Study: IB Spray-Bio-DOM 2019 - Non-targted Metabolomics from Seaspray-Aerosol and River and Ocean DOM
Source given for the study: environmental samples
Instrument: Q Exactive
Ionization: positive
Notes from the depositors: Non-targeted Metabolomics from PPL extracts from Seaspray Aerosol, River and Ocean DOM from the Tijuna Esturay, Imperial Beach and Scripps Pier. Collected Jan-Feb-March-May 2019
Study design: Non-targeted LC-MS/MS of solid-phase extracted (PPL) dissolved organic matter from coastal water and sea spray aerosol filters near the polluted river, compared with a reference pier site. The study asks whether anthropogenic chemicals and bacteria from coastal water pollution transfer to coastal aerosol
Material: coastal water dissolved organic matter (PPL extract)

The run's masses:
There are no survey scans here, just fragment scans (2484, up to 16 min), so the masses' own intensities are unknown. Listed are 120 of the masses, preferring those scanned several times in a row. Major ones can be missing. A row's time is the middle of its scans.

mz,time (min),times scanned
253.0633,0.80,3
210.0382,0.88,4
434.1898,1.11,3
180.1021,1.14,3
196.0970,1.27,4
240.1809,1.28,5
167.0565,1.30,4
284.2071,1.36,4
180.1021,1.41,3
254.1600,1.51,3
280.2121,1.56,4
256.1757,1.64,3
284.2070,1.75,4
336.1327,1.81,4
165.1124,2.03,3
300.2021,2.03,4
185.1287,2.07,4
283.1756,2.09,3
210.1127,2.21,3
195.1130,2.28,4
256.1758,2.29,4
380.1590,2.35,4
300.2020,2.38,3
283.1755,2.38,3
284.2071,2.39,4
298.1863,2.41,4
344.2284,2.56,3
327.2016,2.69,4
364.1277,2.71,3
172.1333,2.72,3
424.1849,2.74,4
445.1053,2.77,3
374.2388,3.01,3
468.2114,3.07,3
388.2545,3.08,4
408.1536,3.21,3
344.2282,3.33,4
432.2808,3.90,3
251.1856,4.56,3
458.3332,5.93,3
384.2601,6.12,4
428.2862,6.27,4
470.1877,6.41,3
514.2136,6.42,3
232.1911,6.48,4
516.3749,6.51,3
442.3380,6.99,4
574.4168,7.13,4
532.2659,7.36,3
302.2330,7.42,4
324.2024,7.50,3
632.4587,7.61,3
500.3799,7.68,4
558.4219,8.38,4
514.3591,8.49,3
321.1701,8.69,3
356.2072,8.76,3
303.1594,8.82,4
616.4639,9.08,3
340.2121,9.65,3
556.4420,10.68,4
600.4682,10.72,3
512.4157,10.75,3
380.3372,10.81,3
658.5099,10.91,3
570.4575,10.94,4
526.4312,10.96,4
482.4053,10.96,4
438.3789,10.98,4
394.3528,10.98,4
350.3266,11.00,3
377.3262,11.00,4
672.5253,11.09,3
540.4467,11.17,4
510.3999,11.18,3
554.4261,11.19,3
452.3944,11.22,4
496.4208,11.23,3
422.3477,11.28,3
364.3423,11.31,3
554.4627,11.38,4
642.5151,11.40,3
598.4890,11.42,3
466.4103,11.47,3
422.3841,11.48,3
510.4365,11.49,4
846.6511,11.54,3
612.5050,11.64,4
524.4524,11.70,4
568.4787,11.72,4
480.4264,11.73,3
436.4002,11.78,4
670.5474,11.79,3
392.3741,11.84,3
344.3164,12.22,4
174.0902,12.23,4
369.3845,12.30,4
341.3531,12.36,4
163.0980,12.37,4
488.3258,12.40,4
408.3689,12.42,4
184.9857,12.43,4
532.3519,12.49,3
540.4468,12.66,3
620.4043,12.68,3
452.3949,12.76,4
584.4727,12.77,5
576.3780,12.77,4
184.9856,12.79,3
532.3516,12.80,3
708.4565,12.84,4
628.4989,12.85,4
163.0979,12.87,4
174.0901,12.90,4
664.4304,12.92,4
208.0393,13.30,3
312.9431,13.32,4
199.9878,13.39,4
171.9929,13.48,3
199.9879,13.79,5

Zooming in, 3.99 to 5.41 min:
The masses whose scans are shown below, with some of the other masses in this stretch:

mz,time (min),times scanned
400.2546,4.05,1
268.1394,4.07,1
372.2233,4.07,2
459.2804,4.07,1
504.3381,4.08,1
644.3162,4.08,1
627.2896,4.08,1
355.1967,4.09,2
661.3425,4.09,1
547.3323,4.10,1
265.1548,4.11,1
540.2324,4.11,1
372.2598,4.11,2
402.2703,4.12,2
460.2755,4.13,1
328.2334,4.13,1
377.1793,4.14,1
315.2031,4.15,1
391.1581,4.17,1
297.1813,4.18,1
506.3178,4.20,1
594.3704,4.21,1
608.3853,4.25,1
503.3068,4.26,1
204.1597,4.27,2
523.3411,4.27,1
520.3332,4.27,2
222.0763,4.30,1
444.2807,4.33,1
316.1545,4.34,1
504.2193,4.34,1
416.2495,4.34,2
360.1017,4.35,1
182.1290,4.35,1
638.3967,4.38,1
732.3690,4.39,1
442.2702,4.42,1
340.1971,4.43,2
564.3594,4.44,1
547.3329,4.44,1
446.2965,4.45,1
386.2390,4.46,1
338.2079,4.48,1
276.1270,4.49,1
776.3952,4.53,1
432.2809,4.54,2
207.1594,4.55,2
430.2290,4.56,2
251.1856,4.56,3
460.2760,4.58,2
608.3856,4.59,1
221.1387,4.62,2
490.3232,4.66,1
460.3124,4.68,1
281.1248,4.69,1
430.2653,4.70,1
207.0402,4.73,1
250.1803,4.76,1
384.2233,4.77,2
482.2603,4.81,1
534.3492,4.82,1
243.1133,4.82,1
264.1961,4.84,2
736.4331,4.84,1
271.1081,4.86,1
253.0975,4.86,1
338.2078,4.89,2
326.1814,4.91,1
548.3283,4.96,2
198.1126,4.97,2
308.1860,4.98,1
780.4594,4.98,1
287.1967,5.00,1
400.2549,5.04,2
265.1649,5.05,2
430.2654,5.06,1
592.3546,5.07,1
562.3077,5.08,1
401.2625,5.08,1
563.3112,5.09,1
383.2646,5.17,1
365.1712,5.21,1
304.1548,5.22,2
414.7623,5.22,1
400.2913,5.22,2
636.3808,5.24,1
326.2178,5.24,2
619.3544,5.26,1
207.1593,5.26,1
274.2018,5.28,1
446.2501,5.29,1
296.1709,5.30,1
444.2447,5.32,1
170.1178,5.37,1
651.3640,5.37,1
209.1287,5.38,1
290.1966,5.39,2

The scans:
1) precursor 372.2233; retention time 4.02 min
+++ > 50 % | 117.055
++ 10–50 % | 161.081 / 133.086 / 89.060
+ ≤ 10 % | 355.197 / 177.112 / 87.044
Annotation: Likely COC(=O)COCCOCCOCCOCCOCCOCCO (C15H30O9, [M+NH4]+). Likely class: Carboxylic acids and derivatives.
Ranked candidates for C15H30O9 [M+NH4]+:
- COC(=O)COCCOCCOCCOCCOCCOCCO: 73%
- O=C(O)CCOCCOCCOCCOCCOCCOCCO: 5%
- something else: 22%
Peak formulas, by exact mass:
- 89.060: C4H9O2+ (piece *CCOCCO)
- 117.055: C5H9O3+
- 161.081: C7H13O4+
- 177.112: C8H17O4+ (piece *CCOCCOCCOCCO)
- 355.197: C15H31O9+ (loss of NH3)

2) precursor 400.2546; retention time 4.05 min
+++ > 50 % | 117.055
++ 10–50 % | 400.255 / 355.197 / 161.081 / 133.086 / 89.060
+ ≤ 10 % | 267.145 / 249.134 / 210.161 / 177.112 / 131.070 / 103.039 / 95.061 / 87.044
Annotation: C17H38NO9+; most likely C17H34O9 as [M+NH4]+. No structure assigned. Likely class: Carboxylic acids and derivatives.
Ranked candidates for C17H34O9 [M+NH4]+:
- CCOCCOCCOCCOCCOCCOCCOCC(=O)OC: 50%
- CCOC(=O)CCOCCOCCOCCOCCOCCOCCO: 14%
- something else: 36%
Peak formulas, by exact mass:
- 87.044: C4H7O2+
- 89.060: C4H9O2+
- 117.055: C5H9O3+
- 161.081: C7H13O4+
- 177.112: C8H17O4+
- 355.197: C15H31O9+ (loss of C2H7N)
- 400.255: C17H38NO9+ (precursor)

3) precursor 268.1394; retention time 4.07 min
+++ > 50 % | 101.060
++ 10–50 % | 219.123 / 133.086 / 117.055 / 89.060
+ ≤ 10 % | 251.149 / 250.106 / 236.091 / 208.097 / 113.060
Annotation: C10H22NO7+; most likely C10H18O7 as [M+NH4]+. No structure assigned.
Peak formulas, by exact mass:
- 89.060: C4H9O2+
- 101.060: C5H9O2+
- 113.060: C6H9O2+
- 117.055: C5H9O3+

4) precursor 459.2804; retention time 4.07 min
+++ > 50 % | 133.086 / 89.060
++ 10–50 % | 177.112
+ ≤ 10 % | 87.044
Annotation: Likely decaethylene glycol, OCCOCCOCCOCCOCCOCCOCCOCCOCCOCCO (C20H42O11, [M+H]+). Likely class: Organooxygen compounds.
Ranked candidates for C20H42O11 [M+H]+:
- decaethylene glycol, OCCOCCOCCOCCOCCOCCOCCOCCOCCOCCO: 80%
- something else: 20%
Peak formulas, by exact mass:
- 87.044: C4H7O2+
- 89.060: C4H9O2+ (piece *CCOCCO)
- 177.112: C8H17O4+ (piece *CCOCCOCCOCCO)

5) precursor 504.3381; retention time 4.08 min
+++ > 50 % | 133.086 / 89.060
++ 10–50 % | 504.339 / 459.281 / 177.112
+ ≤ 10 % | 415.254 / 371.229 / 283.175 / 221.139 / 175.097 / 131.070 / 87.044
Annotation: [M+NH4]+ of C22H46O11; best candidate, uncertain: CCOCCOCCOCCOCCOCCOCCOCCOCCOCCOCCO. Likely class: Organooxygen compounds.
Ranked candidates for C22H46O11 [M+NH4]+:
- CCOCCOCCOCCOCCOCCOCCOCCOCCOCCOCCO: 64%
- OCCOCCOCCOCCOCCCCOCCOCCOCCOCCOCCO: 3%
- something else: 33%
Peak formulas, by exact mass:
- 87.044: C4H7O2+
- 89.060: C4H9O2+
- 131.070: C6H11O3+
- 177.112: C8H17O4+
- 221.139: C10H21O5+
- 459.281: C20H43O11+ (loss of C2H7N)
- 504.339: C22H50NO11+ (precursor)

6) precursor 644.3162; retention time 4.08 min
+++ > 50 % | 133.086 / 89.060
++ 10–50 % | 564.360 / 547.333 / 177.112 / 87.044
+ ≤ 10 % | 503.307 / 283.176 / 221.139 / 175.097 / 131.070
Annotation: [M+NH4]+ of C24H50O16S; best candidate, uncertain: O=S(=O)(O)OCCOCCOCCOCCOCCOCCOCCOCCOCCOCCOCCOCCO.
Ranked candidates for C24H50O16S [M+NH4]+:
- O=S(=O)(O)OCCOCCOCCOCCOCCOCCOCCOCCOCCOCCOCCOCCO: 64%
- something else: 36%
Peak formulas, by exact mass:
- 87.044: C4H7O2+
- 89.060: C4H9O2+
- 131.070: C6H11O3+
- 177.112: C8H17O4+
- 221.139: C10H21O5+
- 547.333: C24H51O13+ (loss of H3NO3S)

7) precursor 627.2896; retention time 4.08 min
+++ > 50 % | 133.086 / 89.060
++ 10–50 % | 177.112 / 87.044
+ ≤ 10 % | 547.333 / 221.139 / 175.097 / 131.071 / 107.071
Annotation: Comes out with scan 6, and the two masses fit one molecule, C24H50O16S, as [M+NH4]+ there and [M+H]+ here. [M+H]+ of C24H50O16S; best candidate, uncertain: O=S(=O)(O)OCCOCCOCCOCCOCCOCCOCCOCCOCCOCCOCCOCCO. Likely class: Organic sulfuric acids and derivatives.
Ranked candidates for C24H50O16S [M+H]+:
- O=S(=O)(O)OCCOCCOCCOCCOCCOCCOCCOCCOCCOCCOCCOCCO: 64%
- something else: 36%
Peak formulas, by exact mass:
- 87.044: C4H7O2+
- 89.060: C4H9O2+
- 177.112: C8H17O4+
- 547.333: C24H51O13+ (loss of SO3)

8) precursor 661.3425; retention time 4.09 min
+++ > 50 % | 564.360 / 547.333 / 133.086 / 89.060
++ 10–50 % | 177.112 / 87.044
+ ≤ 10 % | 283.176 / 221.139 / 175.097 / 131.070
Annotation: Ion formula probably C24H57N2O16S+. This ion alone may not settle the call.
Peak formulas, by exact mass:
- 87.044: C4H7O2+
- 89.060: C4H9O2+
- 131.070: C6H11O3+
- 177.112: C8H17O4+
- 221.139: C10H21O5+

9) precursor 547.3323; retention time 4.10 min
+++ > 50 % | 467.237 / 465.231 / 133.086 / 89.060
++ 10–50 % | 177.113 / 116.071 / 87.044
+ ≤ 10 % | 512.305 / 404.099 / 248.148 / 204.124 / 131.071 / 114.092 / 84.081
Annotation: Likely dodecaethylene glycol, OCCOCCOCCOCCOCCOCCOCCOCCOCCOCCOCCOCCO (C24H50O13, [M+H]+). Likely class: Organooxygen compounds.
Ranked candidates for C24H50O13 [M+H]+:
- dodecaethylene glycol, OCCOCCOCCOCCOCCOCCOCCOCCOCCOCCOCCOCCO: 85%
- something else: 15%
Peak formulas, by exact mass:
- 87.044: C4H7O2+
- 89.060: C4H9O2+ (piece *CCOCCO)
- 177.113: C8H17O4+ (piece *CCOCCOCCOCCO)

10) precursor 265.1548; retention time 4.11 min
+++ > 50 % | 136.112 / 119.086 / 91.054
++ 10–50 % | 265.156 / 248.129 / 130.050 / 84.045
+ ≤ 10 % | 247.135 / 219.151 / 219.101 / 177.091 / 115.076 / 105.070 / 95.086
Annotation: [M+H]+ of C14H20N2O3; a weak lead is 2-amino-5-oxo-5-(1-phenylpropan-2-ylamino)pentanoic acid, CC(Cc1ccccc1)NC(=O)CCC(N)C(=O)O or something close to it. Likely class: Carboxylic acids and derivatives.
Ranked candidates for C14H20N2O3 [M+H]+:
- 2-amino-5-oxo-5-(1-phenylpropan-2-ylamino)pentanoic acid, CC(Cc1ccccc1)NC(=O)CCC(N)C(=O)O: 37%
- something else: 63%
Peak formulas, by exact mass:
- 84.045: C4H6NO+
- 91.054: C7H7+
- 119.086: C9H11+
- 130.050: C5H8NO3+
- 136.112: C9H14N+
- 248.129: C14H18NO3+ (loss of NH3)
- 265.156: C14H21N2O3+ (precursor)

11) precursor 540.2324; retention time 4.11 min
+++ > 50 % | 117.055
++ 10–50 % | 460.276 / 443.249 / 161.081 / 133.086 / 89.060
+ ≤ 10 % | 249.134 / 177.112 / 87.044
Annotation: Formula candidates: C19H42NO14S+, score 0.09. Precursor loses SO3 to 460.276. Fragments with one fitting formula: 161.081 C7H13O4+, 117.055 C5H9O3+, 89.060 C4H9O2+.

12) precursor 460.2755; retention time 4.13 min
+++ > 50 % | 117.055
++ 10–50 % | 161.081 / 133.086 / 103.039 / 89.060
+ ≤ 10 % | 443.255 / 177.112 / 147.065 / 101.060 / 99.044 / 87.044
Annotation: Likely COC(=O)COCCOCCOCCOCCOCCOCCOCCOCCO (C19H38O11, [M+NH4]+). Likely class: Carboxylic acids and derivatives.
Ranked candidates for C19H38O11 [M+NH4]+:
- COC(=O)COCCOCCOCCOCCOCCOCCOCCOCCO: 74%
- O=C(O)CCOCCOCCOCCOCCOCCOCCOCCOCCO: 5%
- something else: 21%
Peak formulas, by exact mass:
- 87.044: C4H7O2+
- 89.060: C4H9O2+ (piece *CCOCCO)
- 103.039: C4H7O3+
- 117.055: C5H9O3+
- 161.081: C7H13O4+
- 177.112: C8H17O4+ (piece *CCOCCOCCOCCO)

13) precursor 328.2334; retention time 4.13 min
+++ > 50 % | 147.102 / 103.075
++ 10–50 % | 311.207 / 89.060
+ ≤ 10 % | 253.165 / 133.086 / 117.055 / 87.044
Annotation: [M+NH4]+ of C14H30O7; a weak lead is COCCOCCOCCOCCOCCOCCOC or something close to it. Likely class: Organooxygen compounds.
Ranked candidates for C14H30O7 [M+NH4]+:
- COCCOCCOCCOCCOCCOCCOC: 32%
- COCCOCCOCCOCCCOCCOCCO: 6%
- OCCOCCOCCCOCCCOCCOCCO: 5%
- something else: 57%
Peak formulas, by exact mass:
- 89.060: C4H9O2+
- 103.075: C5H11O2+
- 117.055: C5H9O3+
- 147.102: C7H15O3+
- 253.165: C11H25O6+ (loss of C3H9NO)
- 311.207: C14H31O7+ (loss of NH3)

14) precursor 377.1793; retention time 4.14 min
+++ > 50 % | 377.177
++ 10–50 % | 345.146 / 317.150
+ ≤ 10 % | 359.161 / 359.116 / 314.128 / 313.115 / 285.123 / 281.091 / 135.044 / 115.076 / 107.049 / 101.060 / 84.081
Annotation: Appears at about the same time as scan 1, and the two masses fit one molecule, C15H30O9, as [M+NH4]+ there and [M+Na]+ here. The ion is then C15H30NaO9+.

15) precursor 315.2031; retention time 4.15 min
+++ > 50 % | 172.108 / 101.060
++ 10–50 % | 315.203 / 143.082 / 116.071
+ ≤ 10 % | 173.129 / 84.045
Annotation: Formula candidates: C14H27N4O4+, score 0.76. Top candidate: [M+H]+ of C14H26N4O4. Assuming C14H27N4O4+: assigned product ions: 173.129 C8H17N2O2+, 172.108 C7H14N3O2+, 143.082 C6H11N2O2+, 116.071 C5H10NO2+, 101.060 C5H9O2+.

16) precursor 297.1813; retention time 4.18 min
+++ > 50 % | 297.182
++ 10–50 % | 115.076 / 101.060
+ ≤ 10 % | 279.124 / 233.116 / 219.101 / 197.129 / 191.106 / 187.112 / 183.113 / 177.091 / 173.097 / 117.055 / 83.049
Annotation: Ion formula probably C15H25N2O4+.
Peak formulas, by exact mass:
- 83.049: C5H7O+
- 101.060: C5H9O2+
- 115.076: C6H11O2+
- 117.055: C5H9O3+
- 173.097: C12H13O+
- 177.091: C11H13O2+
- 183.113: C9H15N2O2+
- 187.112: C13H15O+
- 191.106: C12H15O2+
- 197.129: C10H17N2O2+
- 219.101: C13H15O3+
- 297.182: C15H25N2O4+ (precursor)

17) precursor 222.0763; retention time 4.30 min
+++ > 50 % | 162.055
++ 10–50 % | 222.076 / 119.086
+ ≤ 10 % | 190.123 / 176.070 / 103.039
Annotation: C11H12NO4+; most likely C11H11NO4 as [M+H]+. No structure assigned.
Peak formulas, by exact mass:
- 103.039: C4H7O3+
- 119.086: C9H11+
- 162.055: C9H8NO2+ (loss of C2H4O2)
- 222.076: C11H12NO4+ (precursor)

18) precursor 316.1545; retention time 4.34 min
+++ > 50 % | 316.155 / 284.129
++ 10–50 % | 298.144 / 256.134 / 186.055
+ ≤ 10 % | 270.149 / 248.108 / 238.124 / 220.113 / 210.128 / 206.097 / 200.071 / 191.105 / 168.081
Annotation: C18H22NO4+; most likely C18H21NO4 as [M+H]+. No structure assigned.
Peak formulas, by exact mass:
- 168.081: C12H10N+
- 186.055: C11H8NO2+
- 200.071: C12H10NO2+
- 206.097: C15H12N+
- 210.128: C15H16N+
- 220.113: C16H14N+
- 256.134: C16H18NO2+ (loss of C2H4O2)
- 270.149: C17H20NO2+ (loss of CH2O2)
- 284.129: C17H18NO3+ (loss of CH4O)
- 298.144: C18H20NO3+ (loss of H2O)
- 316.155: C18H22NO4+ (precursor)

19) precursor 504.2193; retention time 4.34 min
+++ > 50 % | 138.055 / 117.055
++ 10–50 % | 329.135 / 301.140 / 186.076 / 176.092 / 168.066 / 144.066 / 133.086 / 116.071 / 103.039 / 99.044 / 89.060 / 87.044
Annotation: The ion is C21H34N3O11+.
Peak formulas, by exact mass:
- 87.044: C4H7O2+
- 89.060: C4H9O2+
- 99.044: C5H7O2+
- 103.039: C4H7O3+
- 116.071: C5H10NO2+
- 117.055: C5H9O3+
- 138.055: C7H8NO2+
- 144.066: C6H10NO3+
- 168.066: C8H10NO3+
- 176.092: C7H14NO4+
- 186.076: C8H12NO4+
- 301.140: C13H21N2O6+
- 329.135: C14H21N2O7+

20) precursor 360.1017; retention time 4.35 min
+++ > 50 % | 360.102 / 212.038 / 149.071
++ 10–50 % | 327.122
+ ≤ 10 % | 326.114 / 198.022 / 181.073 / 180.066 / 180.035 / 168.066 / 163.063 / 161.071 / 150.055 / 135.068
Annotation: Neutral formula C17H17N3O4S ([M+H]+); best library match Omeprazole sulfide 5-carboxylic acid, SMILES COc1ccc2[nH]c(SCc3ncc(C(=O)O)c(OC)c3C)nc2c1.
Peak formulas, by exact mass:
- 149.071: C8H9N2O+ (piece *c1nc2cc(OC)ccc2[nH]1)
- 150.055: C8H8NO2+
- 161.071: C9H9N2O+
- 180.066: C9H10NO3+ (piece *Cc1ncc(C(=O)O)c(OC)c1C)
- 212.038: C9H10NO3S+ (piece *SCc1ncc(C(=O)O)c(OC)c1C)
- 326.114: C17H16N3O4+ (loss of H2S)
- 327.122: C17H17N3O4+•
- 360.102: C17H18N3O4S+ (precursor)

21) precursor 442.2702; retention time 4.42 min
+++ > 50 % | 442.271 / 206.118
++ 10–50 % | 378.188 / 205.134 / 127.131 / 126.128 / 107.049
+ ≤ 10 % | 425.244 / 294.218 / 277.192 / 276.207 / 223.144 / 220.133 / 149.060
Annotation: C25H36N3O4+; most likely C25H35N3O4 as [M+H]+. No structure assigned. Likely class: Phenols.
Ranked candidates for C25H35N3O4 [M+H]+:
- NCCCCN(CCCNC(=O)CCc1ccc(O)cc1)C(=O)CCc1ccc(O)cc1 (in silico): 16%
- O=C(CCc1ccc(O)cc1)NCCCCNCCCNC(=O)CCc1ccc(O)cc1 (in silico): 6%
- something else: 78%
Peak formulas, by exact mass:
- 107.049: C7H7O+
- 126.128: C8H16N+
- 149.060: C9H9O2+
- 205.134: C12H17N2O+
- 206.118: C12H16NO2+
- 220.133: C13H18NO2+
- 276.207: C16H26N3O+
- 277.192: C16H25N2O2+
- 294.218: C16H28N3O2+
- 425.244: C25H33N2O4+ (loss of NH3)
- 442.271: C25H36N3O4+ (precursor)

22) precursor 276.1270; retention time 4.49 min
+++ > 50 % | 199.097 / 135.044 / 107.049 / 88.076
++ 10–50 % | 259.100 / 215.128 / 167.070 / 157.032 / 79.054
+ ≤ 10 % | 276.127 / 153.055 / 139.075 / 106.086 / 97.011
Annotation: The ion is C12H22NO4S+.
Peak formulas, by exact mass:
- 79.054: C6H7+
- 97.011: C5H5S+
- 107.049: C7H7O+
- 135.044: C8H7O2+
- 139.075: C8H11O2+
- 153.055: C8H9O3+
- 157.032: C7H9O2S+
- 167.070: C9H11O3+
- 199.097: C10H15O4+ (loss of C2H7NS)
- 215.128: C11H19O4+ (loss of CH3NS)
- 259.100: C12H19O4S+ (loss of NH3)
- 276.127: C12H22NO4S+ (precursor)

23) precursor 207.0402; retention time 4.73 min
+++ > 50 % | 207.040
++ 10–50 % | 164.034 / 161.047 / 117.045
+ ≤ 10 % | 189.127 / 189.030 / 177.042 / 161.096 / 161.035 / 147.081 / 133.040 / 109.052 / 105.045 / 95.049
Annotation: C9H7N2O4+; most likely C9H6N2O4 as [M+H]+. No structure assigned.
Peak formulas, by exact mass:
- 95.049: C6H7O+
- 105.045: C6H5N2+
- 109.052: C6H7NO+•
- 117.045: C7H5N2+ (loss of C2H2O4)
- 133.040: C7H5N2O+ (loss of C2H2O3)
- 161.035: C8H5N2O2+ (loss of CH2O2)
- 164.034: C8H6NO3+ (loss of HNCO)
- 189.030: C9H5N2O3+ (loss of H2O)
- 207.040: C9H7N2O4+ (precursor)

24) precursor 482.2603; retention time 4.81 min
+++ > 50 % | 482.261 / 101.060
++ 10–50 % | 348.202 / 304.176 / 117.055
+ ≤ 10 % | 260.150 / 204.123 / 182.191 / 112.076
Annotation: Level 4: C21H40NO11+.
Peak formulas, by exact mass:
- 101.060: C5H9O2+
- 117.055: C5H9O3+
- 182.191: C12H24N+
- 260.150: C12H22NO5+
- 304.176: C14H26NO6+
- 348.202: C16H30NO7+
- 482.261: C21H40NO11+ (precursor)

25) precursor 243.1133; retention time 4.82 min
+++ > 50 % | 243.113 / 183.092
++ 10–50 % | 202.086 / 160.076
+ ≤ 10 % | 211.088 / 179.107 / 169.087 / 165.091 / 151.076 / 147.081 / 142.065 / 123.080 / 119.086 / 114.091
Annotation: C14H15N2O2+; most likely C14H14N2O2 as [M+H]+. No structure assigned.
Ranked candidates for C14H14N2O2 [M+H]+:
- COC(=O)C1Cc2c([nH]c3ccccc23)C(C)=N1: 38%
- COC(=O)C1CN=C(C)c2[nH]c3ccccc3c21: 5%
- COC(=O)C1Cc2[nH]c3ccccc3c2C(C)=N1: 3%
- something else: 54%
Peak formulas, by exact mass:
- 160.076: C10H10NO+ (loss of C4H5NO)
- 165.091: C10H13O2+ (loss of C4H2N2)
- 183.092: C12H11N2+ (loss of C2H4O2)
- 202.086: C12H12NO2+ (loss of C2H3N)
- 243.113: C14H15N2O2+ (precursor)

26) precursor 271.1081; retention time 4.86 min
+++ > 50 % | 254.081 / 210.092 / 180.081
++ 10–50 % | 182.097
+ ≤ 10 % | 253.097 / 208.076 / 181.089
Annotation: C15H14N2O3, seen as [M+H]+. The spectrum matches 10,11-Dihydro-10,11-dihydroxycarbamazepine, c12ccccc1C(O)C(O)c1ccccc1N2C(N)=O (MSI level 2). (Organoheterocyclic compounds > Benzazepines).
Peak formulas, by exact mass:
- 180.081: C13H10N+ (loss of C2H5NO3)
- 182.097: C13H12N+ (loss of C2H3NO3)
- 208.076: C14H10NO+ (loss of CH5NO2)
- 210.092: C14H12NO+ (loss of CH3NO2)
- 253.097: C15H13N2O2+ (loss of H2O)
- 254.081: C15H12NO3+ (loss of NH3)

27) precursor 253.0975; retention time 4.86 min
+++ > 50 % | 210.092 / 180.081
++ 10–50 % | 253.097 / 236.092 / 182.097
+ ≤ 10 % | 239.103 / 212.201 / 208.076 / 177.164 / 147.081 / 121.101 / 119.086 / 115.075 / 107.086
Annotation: Comes out with scan 26, and together they fit one molecule, C15H14N2O3, as [M+H]+ there and [M+H-H2O]+ here. So this ion is probably C15H13N2O2+.
Peak formulas, by exact mass:
- 180.081: C13H10N+ (loss of C2H3NO2)
- 182.097: C13H12N+ (loss of C2HNO2)
- 208.076: C14H10NO+ (loss of CH3NO)
- 210.092: C14H12NO+ (loss of HNCO)
- 253.097: C15H13N2O2+ (precursor)

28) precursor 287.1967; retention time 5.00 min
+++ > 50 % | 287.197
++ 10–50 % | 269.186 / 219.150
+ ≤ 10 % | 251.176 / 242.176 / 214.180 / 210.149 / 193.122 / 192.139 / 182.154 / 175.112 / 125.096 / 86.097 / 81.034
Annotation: Ion formula probably C14H27N2O4+.
Peak formulas, by exact mass:
- 81.034: C5H5O+
- 86.097: C5H12N+
- 125.096: C8H13O+
- 175.112: C12H15O+
- 182.154: C11H20NO+
- 192.139: C12H18NO+
- 193.122: C12H17O2+
- 210.149: C12H20NO2+ (loss of C2H7NO2)
- 214.180: C12H24NO2+ (loss of C2H3NO2)
- 219.150: C13H19N2O+
- 242.176: C13H24NO3+ (loss of CH3NO)
- 251.176: C14H23N2O2+ (loss of 2 H2O)
- 269.186: C14H25N2O3+ (loss of H2O)
- 287.197: C14H27N2O4+ (precursor)

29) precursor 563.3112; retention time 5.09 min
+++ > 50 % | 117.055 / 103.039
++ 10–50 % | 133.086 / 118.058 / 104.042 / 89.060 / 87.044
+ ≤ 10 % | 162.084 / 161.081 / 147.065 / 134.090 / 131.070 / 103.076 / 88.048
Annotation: Fragments with one fitting formula: 161.081 C7H13O4+, 147.065 C6H11O4+, 117.055 C5H9O3+, 103.076 C5H11O2+, 103.039 C4H7O3+, 89.060 C4H9O2+, 87.044 C4H7O2+.

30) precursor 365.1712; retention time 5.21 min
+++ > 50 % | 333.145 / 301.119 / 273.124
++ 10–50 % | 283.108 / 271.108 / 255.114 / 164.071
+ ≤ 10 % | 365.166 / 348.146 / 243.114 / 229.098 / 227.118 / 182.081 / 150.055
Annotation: C18H25N2O6+; most likely C18H24N2O6 as [M+H]+. No structure assigned.
Peak formulas, by exact mass:
- 150.055: C8H8NO2+
- 164.071: C9H10NO2+
- 182.081: C9H12NO3+
- 229.098: C13H13N2O2+
- 243.114: C14H15N2O2+
- 255.114: C15H15N2O2+
- 271.108: C15H15N2O3+
- 273.124: C15H17N2O3+ (loss of C3H8O3)
- 283.108: C16H15N2O3+
- 301.119: C16H17N2O4+
- 333.145: C17H21N2O5+ (loss of CH4O)

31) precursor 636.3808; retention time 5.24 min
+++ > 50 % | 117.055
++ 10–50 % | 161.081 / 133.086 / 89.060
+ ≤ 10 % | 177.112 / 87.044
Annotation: Likely COC(=O)COCCOCCOCCOCCOCCOCCOCCOCCOCCOCCOCCOCCO (C27H54O15, [M+NH4]+). Likely class: Carboxylic acids and derivatives.
Ranked candidates for C27H54O15 [M+NH4]+:
- COC(=O)COCCOCCOCCOCCOCCOCCOCCOCCOCCOCCOCCOCCO: 74%
- O=C(O)CCOCCOCCOCCOCCOCCOCCOCCOCCOCCOCCOCCOCCO: 6%
- something else: 20%
Peak formulas, by exact mass:
- 87.044: C4H7O2+
- 89.060: C4H9O2+ (piece *CCOCCO)
- 117.055: C5H9O3+
- 161.081: C7H13O4+
- 177.112: C8H17O4+ (piece *CCOCCOCCOCCO)

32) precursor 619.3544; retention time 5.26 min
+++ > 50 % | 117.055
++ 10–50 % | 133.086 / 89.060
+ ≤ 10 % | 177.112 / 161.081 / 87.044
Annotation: Appears at about the same time as scan 31, and together they fit one molecule, C27H54O15, as [M+NH4]+ there and [M+H]+ here. The ion is then C27H55O15+.
Peak formulas, by exact mass:
- 87.044: C4H7O2+
- 89.060: C4H9O2+
- 117.055: C5H9O3+
- 161.081: C7H13O4+
- 177.112: C8H17O4+

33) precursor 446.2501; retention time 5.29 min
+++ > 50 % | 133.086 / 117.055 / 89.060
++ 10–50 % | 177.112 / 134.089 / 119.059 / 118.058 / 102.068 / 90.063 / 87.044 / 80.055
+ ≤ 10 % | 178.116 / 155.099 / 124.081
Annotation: Formula candidates: C20H36N3O8+, score 0.12. Fragments with one fitting formula: 117.055 C5H9O3+, 89.060 C4H9O2+, 87.044 C4H7O2+.

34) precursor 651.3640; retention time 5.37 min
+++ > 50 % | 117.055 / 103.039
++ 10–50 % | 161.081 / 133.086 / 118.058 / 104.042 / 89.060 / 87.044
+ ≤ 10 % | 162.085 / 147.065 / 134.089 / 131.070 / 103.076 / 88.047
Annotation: C27H56NO16+; most likely C27H52O16 as [M+NH4]+. No structure assigned. Likely class: Carboxylic acids and derivatives. What was isolated is the M+1 isotope of that ion.

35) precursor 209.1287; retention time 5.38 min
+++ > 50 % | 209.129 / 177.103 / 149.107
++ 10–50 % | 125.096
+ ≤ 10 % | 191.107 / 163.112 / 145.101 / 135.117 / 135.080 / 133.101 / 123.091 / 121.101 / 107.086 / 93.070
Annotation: The ion is C11H17N2O2+.
Peak formulas, by exact mass:
- 93.070: C7H9+
- 107.086: C8H11+
- 121.101: C9H13+ (loss of C2H4N2O2)
- 123.091: C7H11N2+ (loss of C4H6O2)
- 125.096: C8H13O+ (loss of C3H4N2O)
- 135.117: C10H15+ (loss of CH2N2O2)
- 149.107: C9H13N2+ (loss of C2H4O2)
- 177.103: C10H13N2O+ (loss of CH4O)
- 209.129: C11H17N2O2+ (precursor)

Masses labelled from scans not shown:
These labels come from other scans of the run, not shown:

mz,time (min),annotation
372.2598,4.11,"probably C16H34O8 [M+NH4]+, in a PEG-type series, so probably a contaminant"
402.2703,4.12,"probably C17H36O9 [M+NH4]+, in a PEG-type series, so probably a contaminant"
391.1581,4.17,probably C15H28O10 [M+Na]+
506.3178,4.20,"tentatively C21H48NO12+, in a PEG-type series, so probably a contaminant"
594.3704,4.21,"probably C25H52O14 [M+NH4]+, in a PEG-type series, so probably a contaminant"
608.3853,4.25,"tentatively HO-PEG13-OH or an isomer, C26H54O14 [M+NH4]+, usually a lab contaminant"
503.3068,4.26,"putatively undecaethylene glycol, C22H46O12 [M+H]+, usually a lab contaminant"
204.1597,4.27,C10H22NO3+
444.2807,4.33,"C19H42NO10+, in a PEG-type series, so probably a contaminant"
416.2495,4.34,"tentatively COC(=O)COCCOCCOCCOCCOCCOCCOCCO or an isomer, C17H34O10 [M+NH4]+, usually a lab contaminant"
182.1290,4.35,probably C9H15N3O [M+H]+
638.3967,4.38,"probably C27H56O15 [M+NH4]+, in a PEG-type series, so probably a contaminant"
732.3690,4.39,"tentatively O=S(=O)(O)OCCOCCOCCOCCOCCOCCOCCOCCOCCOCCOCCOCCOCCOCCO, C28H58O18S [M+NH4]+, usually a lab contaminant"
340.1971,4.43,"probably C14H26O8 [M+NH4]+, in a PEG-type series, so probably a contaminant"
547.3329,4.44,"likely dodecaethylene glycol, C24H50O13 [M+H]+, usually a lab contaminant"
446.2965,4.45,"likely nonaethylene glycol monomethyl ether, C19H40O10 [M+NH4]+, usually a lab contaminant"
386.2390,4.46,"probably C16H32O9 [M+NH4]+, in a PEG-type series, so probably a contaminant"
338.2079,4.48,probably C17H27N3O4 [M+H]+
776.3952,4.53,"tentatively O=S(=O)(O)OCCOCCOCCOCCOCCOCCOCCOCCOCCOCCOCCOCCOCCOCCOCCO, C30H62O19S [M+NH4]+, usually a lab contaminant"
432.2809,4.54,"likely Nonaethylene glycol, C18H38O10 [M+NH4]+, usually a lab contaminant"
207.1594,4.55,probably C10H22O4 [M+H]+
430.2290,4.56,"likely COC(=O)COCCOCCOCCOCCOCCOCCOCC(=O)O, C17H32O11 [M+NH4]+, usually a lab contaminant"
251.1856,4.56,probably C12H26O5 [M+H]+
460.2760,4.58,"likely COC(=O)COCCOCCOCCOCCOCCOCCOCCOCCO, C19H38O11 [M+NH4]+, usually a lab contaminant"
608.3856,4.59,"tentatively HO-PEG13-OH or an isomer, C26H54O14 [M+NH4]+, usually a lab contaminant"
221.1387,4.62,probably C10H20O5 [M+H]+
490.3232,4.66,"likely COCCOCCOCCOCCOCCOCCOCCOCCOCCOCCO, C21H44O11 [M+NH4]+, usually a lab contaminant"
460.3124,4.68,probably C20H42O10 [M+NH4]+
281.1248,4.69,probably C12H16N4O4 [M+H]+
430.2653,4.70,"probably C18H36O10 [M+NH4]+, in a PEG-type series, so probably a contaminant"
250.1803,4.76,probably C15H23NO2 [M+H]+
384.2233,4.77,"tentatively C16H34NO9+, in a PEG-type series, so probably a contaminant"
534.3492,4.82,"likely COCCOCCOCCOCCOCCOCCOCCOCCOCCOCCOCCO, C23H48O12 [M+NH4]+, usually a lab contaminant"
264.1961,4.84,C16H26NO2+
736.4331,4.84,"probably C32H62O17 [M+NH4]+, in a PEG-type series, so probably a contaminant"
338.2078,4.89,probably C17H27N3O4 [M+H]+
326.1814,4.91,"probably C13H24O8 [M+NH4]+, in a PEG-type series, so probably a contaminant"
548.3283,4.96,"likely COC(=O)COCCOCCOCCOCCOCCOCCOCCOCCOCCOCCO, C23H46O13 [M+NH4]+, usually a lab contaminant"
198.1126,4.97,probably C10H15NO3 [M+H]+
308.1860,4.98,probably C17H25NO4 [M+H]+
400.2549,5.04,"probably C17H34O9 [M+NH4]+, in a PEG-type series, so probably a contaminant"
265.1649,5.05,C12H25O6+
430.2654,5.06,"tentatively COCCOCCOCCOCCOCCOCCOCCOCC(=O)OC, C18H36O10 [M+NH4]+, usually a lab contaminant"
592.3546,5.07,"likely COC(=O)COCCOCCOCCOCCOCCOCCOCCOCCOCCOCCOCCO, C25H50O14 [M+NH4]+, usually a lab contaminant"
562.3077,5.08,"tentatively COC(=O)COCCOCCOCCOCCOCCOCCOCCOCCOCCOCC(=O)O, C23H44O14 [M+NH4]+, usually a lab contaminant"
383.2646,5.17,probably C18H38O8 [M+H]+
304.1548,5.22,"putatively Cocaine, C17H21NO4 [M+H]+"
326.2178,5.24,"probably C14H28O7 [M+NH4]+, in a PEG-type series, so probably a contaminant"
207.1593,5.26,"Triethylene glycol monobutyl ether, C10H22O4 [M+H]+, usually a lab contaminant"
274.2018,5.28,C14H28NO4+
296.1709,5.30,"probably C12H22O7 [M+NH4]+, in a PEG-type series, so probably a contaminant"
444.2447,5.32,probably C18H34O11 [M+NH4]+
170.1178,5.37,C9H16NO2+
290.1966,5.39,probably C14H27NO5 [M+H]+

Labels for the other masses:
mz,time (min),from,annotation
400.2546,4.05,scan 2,"probably C17H34O9 [M+NH4]+, in a PEG-type series, so probably a contaminant"
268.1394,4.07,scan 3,probably C10H18O7 [M+NH4]+
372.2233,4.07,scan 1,"likely COC(=O)COCCOCCOCCOCCOCCOCCO, C15H30O9 [M+NH4]+, usually a lab contaminant"
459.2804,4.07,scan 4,"likely decaethylene glycol, C20H42O11 [M+H]+, usually a lab contaminant"
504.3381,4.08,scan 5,"tentatively CCOCCOCCOCCOCCOCCOCCOCCOCCOCCOCCO, C22H46O11 [M+NH4]+, usually a lab contaminant"
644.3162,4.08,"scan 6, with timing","probably [M+NH4]+ of the molecule that gives 627.2896 (C24H50O16S), usually a lab contaminant"
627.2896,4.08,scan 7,"tentatively O=S(=O)(O)OCCOCCOCCOCCOCCOCCOCCOCCOCCOCCOCCOCCO, C24H50O16S [M+H]+, usually a lab contaminant"
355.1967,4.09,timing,"probably [M+H]+ of the molecule that gives 372.2233 (likely COC(=O)COCCOCCOCCOCCOCCOCCO), usually a lab contaminant"
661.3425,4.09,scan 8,tentatively C24H57N2O16S+
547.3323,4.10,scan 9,"likely dodecaethylene glycol, C24H50O13 [M+H]+, usually a lab contaminant"
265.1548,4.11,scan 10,"tentatively 2-amino-5-oxo-5-(1-phenylpropan-2-ylamino)pentanoic acid or an isomer, C14H20N2O3 [M+H]+"
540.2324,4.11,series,"probably a PEG-type polymer or detergent, one of a series with steps of C2H4O"
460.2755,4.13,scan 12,"likely COC(=O)COCCOCCOCCOCCOCCOCCOCCOCCO, C19H38O11 [M+NH4]+, usually a lab contaminant"
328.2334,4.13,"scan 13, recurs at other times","tentatively COCCOCCOCCOCCOCCOCCOC or an isomer, C14H30O7 [M+NH4]+, usually a lab contaminant (perhaps background, or a peak's tail)"
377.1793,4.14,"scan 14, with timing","probably [M+Na]+ of the molecule that gives 372.2233 (likely COC(=O)COCCOCCOCCOCCOCCOCCO), usually a lab contaminant"
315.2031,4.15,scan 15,unknown
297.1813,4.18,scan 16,tentatively C15H25N2O4+
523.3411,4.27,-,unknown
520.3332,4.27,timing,"probably [M+NH4]+ of the molecule that gives 503.3068 (putatively undecaethylene glycol), usually a lab contaminant"
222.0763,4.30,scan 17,probably C11H11NO4 [M+H]+
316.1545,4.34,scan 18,probably C18H21NO4 [M+H]+
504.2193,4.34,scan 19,C21H34N3O11+
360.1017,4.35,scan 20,"putatively Omeprazole sulfide 5-carboxylic acid, C17H17N3O4S [M+H]+"
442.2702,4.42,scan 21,probably C25H35N3O4 [M+H]+
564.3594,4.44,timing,"probably [M+NH4]+ of the molecule that gives 547.3329 (likely dodecaethylene glycol), usually a lab contaminant"
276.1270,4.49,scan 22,C12H22NO4S+
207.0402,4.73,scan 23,probably C9H6N2O4 [M+H]+
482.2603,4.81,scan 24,C21H40NO11+
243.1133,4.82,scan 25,probably C14H14N2O2 [M+H]+
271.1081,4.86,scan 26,"putatively 10,11-Dihydro-10,11-dihydroxycarbamazepine, C15H14N2O3 [M+H]+"
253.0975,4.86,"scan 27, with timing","probably [M+H-H2O]+ of the molecule that gives 271.1081 (putatively 10,11-Dihydro-10,11-dihydroxycarbamazepine)"
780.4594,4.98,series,"probably a PEG-type polymer or detergent, one of a series with steps of C2H4O"
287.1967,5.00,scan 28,tentatively C14H27N2O4+
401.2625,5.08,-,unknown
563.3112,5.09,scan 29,unknown
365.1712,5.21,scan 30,probably C18H24N2O6 [M+H]+
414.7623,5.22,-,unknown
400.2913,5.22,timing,probably [M+NH4]+ of the molecule that gives 383.2646 (C18H38O8)
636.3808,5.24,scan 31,"likely COC(=O)COCCOCCOCCOCCOCCOCCOCCOCCOCCOCCOCCOCCO, C27H54O15 [M+NH4]+, usually a lab contaminant"
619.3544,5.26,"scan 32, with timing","probably [M+H]+ of the molecule that gives 636.3808 (C27H54O15), usually a lab contaminant"
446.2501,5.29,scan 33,unknown
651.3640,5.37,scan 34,perhaps an isotope peak of C27H56NO16+
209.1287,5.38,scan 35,C11H17N2O2+

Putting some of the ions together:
- At 4.07 min, 3 masses probably come from one molecule, likely COC(=O)COCCOCCOCCOCCOCCOCCO (C15H30O9), usually a lab contaminant: 372.2233 [M+NH4]+, 355.1967 [M+H]+ and 377.1793 [M+Na]+.
- At 4.08 min, 2 masses probably come from one molecule, tentatively O=S(=O)(O)OCCOCCOCCOCCOCCOCCOCCOCCOCCOCCOCCOCCO (C24H50O16S), usually a lab contaminant: 627.2896 [M+H]+ and 644.3162 [M+NH4]+.
- At 4.26 min, 2 masses probably come from one molecule, putatively undecaethylene glycol (C22H46O12), usually a lab contaminant: 503.3068 [M+H]+ and 520.3332 [M+NH4]+.
- At 4.44 min, 2 masses probably come from one molecule, likely dodecaethylene glycol (C24H50O13), usually a lab contaminant: 547.3329 [M+H]+ and 564.3594 [M+NH4]+.
- At 4.86 min, 2 masses probably come from one molecule, putatively 10,11-Dihydro-10,11-dihydroxycarbamazepine (C15H14N2O3): 271.1081 [M+H]+ and 253.0975 [M+H-H2O]+.
- At 5.17 min, 2 masses probably come from one molecule, C18H38O8: 383.2646 [M+H]+ and 400.2913 [M+NH4]+.
- At 5.24 min, 2 masses probably come from one molecule, likely COC(=O)COCCOCCOCCOCCOCCOCCOCCOCCOCCOCCOCCOCCO (C27H54O15), usually a lab contaminant: 636.3808 [M+NH4]+ and 619.3544 [M+H]+.